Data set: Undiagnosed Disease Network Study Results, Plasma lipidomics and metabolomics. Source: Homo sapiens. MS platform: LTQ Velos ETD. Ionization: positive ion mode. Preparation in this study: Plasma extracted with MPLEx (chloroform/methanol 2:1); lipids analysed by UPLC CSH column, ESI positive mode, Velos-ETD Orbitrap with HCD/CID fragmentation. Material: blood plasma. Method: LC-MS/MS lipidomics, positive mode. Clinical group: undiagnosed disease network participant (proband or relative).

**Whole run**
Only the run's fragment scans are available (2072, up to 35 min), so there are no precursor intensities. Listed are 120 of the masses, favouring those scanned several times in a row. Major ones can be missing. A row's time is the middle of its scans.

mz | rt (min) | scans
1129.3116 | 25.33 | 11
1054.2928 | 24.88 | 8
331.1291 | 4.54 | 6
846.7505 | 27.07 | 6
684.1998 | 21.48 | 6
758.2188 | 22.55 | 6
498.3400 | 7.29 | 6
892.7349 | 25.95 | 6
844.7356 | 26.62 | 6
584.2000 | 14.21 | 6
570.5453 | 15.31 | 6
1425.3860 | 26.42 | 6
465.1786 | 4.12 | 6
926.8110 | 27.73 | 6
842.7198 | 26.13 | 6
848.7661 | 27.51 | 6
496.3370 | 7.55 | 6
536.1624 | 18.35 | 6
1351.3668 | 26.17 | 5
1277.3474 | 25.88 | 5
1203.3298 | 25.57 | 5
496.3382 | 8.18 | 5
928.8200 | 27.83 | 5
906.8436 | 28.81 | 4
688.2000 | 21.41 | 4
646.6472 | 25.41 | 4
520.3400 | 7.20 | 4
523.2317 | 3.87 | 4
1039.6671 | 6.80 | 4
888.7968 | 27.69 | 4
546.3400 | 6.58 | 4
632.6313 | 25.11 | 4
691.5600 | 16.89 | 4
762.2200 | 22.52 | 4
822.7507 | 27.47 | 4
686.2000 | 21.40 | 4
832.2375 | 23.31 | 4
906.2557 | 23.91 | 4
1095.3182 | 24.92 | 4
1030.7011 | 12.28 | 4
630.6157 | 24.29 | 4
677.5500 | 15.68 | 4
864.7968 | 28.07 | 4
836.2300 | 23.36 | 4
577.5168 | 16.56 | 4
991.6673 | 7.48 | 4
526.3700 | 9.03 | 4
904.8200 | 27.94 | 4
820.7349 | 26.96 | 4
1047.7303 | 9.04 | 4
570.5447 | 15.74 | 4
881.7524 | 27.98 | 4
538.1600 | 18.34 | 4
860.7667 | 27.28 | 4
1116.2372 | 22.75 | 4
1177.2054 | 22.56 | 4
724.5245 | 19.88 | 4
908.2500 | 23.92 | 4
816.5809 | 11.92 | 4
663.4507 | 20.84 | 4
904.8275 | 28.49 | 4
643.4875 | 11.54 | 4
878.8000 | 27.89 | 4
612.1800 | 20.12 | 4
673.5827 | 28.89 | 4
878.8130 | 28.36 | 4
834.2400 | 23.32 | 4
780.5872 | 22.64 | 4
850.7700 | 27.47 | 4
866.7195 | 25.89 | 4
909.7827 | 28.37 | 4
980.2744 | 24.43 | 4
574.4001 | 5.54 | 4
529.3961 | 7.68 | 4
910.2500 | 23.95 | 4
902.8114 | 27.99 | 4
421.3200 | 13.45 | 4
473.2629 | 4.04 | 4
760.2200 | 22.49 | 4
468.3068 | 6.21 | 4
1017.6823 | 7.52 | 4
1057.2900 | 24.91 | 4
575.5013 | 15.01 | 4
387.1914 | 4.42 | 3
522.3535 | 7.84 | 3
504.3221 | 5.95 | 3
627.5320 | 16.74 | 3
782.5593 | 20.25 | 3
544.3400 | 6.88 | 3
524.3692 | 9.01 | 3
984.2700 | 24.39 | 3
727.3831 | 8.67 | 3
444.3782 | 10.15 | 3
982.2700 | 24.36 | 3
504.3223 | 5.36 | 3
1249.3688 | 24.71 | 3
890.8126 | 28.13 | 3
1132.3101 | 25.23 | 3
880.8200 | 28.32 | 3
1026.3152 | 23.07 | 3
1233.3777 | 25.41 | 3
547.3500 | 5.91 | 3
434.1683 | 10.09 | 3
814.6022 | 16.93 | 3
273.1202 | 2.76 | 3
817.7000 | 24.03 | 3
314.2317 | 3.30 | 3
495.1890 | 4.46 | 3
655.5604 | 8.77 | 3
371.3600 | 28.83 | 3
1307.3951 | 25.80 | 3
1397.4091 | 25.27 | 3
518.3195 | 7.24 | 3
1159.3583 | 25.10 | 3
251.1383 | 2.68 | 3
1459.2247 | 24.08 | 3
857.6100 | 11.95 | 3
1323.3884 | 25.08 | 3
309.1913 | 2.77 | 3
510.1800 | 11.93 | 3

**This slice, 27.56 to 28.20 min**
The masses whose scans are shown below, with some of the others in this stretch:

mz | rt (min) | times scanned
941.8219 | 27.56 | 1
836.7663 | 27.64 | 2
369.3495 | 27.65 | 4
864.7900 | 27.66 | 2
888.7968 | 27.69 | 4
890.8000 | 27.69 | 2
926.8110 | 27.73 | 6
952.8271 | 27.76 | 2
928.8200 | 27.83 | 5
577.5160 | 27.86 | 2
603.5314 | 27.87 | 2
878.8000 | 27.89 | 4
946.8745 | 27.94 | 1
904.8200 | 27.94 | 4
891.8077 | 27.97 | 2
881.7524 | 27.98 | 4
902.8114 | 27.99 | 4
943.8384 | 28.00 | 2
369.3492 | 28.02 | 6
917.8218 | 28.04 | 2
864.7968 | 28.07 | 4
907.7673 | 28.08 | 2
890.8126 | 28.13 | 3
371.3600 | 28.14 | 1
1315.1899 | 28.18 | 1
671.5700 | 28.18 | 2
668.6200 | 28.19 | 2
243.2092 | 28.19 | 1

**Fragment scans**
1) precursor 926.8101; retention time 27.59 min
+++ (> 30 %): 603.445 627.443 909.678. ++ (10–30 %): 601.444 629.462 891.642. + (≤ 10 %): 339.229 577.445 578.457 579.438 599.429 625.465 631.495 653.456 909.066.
The ion is C59H108NO6+. A better scan would help confirm this. Some main peaks are unassigned, so the spectrum may be mixed.

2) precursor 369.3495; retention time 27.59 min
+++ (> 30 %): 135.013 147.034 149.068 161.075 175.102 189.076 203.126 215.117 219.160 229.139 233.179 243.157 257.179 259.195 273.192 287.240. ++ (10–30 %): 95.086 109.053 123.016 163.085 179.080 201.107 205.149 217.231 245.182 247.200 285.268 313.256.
The ion is C27H45+. A better scan would help confirm this. Some main peaks are unassigned, so the spectrum may be mixed.

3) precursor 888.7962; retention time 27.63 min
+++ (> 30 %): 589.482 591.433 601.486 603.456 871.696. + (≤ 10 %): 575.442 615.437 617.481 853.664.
The ion is C56H106NO6+. A better scan would help confirm this. Some main peaks are unassigned, so the spectrum may be mixed.

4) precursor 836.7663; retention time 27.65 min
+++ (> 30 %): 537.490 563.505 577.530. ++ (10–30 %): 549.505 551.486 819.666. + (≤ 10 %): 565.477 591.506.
The ion is C52H102NO6+.

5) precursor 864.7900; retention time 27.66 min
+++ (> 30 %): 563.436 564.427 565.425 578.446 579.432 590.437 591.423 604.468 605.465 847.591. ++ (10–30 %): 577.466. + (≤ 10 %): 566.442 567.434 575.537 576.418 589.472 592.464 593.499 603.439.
Ion formula probably C54H104NO6+. What was isolated is the M+2 isotope of that ion.

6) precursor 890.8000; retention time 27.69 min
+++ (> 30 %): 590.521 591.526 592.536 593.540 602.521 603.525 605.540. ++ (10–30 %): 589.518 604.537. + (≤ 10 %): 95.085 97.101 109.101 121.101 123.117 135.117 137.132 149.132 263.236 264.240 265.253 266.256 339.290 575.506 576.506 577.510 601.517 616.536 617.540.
The ion is C56H106NO6+. What was isolated is the M+2 isotope of that ion.

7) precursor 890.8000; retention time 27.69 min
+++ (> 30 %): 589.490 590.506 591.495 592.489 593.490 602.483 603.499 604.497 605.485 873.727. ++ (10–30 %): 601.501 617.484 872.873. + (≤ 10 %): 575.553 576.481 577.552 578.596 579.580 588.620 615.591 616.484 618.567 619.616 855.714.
Ion formula probably C56H106NO6+. What was isolated is the M+2 isotope of that ion.

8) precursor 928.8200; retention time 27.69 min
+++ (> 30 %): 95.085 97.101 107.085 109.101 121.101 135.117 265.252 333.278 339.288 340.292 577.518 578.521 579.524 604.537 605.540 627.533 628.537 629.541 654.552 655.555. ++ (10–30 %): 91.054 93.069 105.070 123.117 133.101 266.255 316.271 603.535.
The ion is C59H108NO6+. Likely class: Glycerolipids. What was isolated is the M+2 isotope of that ion.

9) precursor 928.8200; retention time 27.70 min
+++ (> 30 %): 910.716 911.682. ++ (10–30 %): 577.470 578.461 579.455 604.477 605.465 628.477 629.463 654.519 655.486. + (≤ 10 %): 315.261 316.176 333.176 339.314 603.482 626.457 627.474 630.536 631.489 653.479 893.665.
The ion is C59H108NO6+. What was isolated is the M+2 isotope of that ion.

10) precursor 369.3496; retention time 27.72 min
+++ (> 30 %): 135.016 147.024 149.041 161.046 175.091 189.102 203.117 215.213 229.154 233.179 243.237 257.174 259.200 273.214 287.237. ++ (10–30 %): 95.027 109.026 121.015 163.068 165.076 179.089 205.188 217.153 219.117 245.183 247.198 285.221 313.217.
The ion is C27H45+. A better scan would help confirm this. Some main peaks are unassigned, so the spectrum may be mixed.

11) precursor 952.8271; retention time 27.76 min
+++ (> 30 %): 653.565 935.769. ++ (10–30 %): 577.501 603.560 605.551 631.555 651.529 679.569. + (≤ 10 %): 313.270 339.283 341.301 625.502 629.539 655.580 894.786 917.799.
Ion formula probably C61H110NO6+.

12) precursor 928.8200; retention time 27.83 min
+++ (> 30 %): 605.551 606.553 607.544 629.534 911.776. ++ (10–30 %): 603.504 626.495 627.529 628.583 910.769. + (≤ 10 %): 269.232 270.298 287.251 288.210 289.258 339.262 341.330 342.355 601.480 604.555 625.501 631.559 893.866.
The ion is C59H108NO6+. What was isolated is the M+2 isotope of that ion.

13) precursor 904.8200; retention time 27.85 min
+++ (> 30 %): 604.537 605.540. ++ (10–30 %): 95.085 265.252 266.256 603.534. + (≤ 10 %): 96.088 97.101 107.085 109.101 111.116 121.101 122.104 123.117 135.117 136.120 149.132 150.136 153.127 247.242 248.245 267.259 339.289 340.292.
The ion is C57H108NO6+. What was isolated is the M+2 isotope of that ion.

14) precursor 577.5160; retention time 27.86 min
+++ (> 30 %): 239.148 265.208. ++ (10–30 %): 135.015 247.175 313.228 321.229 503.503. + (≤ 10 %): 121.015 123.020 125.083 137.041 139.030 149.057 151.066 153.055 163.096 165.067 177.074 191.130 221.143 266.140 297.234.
The ion is C37H69O4+. A better scan would help confirm this. Some main peaks are unassigned, so the spectrum may be mixed.

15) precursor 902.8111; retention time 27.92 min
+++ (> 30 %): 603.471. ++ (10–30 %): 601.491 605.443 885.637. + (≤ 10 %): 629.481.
Ion formula probably C57H108NO6+. Some main peaks are unassigned, so the spectrum may be mixed.

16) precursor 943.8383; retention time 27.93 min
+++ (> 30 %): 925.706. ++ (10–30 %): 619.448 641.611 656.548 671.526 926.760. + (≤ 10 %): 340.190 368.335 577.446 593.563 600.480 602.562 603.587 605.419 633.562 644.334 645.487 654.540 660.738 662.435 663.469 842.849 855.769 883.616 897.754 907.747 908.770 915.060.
Ion formula probably C59H111N2O6+. Another ion of the same compound would help confirm this.

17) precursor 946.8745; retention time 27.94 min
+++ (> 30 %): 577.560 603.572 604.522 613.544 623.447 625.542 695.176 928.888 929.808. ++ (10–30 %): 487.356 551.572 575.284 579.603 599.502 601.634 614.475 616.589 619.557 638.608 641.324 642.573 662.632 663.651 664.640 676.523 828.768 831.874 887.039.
Ion formula probably C60H116NO6+.

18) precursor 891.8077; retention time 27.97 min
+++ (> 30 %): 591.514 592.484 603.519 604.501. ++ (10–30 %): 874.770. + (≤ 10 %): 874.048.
Ion formula probably C55H107N2O6+. Another ion of the same compound would help confirm this.

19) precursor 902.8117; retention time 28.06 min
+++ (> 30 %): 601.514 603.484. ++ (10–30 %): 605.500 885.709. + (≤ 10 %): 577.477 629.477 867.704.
Ion formula probably C57H108NO6+. A better scan would help confirm this.
Annotated peaks: 603.484 C37H65NO5+•; 605.500 C37H67NO5+•

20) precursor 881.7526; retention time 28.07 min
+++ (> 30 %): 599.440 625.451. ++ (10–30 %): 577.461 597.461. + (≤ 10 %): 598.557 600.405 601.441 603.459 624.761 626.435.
The ion is C55H102NaO6+. A better scan would help confirm this.

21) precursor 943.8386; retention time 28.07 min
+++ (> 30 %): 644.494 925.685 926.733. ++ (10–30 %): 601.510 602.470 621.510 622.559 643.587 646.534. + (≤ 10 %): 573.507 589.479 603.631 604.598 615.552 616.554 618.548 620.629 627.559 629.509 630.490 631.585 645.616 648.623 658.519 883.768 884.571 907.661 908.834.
Ion formula probably C59H111N2O6+. Another ion of the same compound would help confirm this. Some main peaks are unassigned, so the spectrum may be mixed.

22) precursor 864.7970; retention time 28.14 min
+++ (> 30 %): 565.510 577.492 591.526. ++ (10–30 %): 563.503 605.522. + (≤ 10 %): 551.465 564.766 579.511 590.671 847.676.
Ion formula probably C54H106NO6+. A better scan would help confirm this.

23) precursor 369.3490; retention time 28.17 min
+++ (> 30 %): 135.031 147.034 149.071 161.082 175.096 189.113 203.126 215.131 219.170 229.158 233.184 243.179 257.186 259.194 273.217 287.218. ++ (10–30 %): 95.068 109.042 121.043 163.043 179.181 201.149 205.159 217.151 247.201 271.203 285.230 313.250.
The ion is C27H45+. A better scan would help confirm this. Some main peaks are unassigned, so the spectrum may be mixed.

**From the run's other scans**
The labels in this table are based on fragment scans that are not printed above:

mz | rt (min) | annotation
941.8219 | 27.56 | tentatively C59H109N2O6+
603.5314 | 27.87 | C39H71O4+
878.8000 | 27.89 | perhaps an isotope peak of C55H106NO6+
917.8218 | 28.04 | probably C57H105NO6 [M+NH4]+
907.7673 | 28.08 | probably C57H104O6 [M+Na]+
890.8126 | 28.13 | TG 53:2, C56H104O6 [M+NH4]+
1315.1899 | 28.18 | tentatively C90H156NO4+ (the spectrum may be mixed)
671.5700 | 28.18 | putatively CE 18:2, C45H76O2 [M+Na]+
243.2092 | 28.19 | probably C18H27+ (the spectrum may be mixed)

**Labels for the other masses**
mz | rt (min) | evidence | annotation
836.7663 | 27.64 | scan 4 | probably C52H102NO6+
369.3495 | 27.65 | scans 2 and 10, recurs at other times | probably C27H45+ (the spectrum may be mixed) (perhaps background, or a peak's tail)
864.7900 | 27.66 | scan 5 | perhaps an isotope peak of C54H104NO6+
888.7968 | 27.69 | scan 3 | probably C56H106NO6+ (the spectrum may be mixed)
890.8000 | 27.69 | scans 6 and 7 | perhaps an isotope peak of C56H106NO6+
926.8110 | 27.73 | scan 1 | probably C59H108NO6+ (the spectrum may be mixed)
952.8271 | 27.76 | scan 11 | tentatively C61H110NO6+
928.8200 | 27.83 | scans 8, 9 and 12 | perhaps an isotope peak of C59H108NO6+
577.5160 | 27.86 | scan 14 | probably C37H69O4+ (the spectrum may be mixed)
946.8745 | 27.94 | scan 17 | tentatively C60H116NO6+
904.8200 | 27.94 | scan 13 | perhaps an isotope peak of C57H108NO6+
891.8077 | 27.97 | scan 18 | tentatively C55H107N2O6+
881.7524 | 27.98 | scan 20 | probably C55H102NaO6+
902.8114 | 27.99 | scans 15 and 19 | tentatively C57H108NO6+ (the spectrum may be mixed)
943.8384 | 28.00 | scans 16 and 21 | tentatively C59H111N2O6+
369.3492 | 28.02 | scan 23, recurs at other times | probably C27H45+ (the spectrum may be mixed) (perhaps background, or a peak's tail)
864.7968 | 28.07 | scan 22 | tentatively C54H106NO6+
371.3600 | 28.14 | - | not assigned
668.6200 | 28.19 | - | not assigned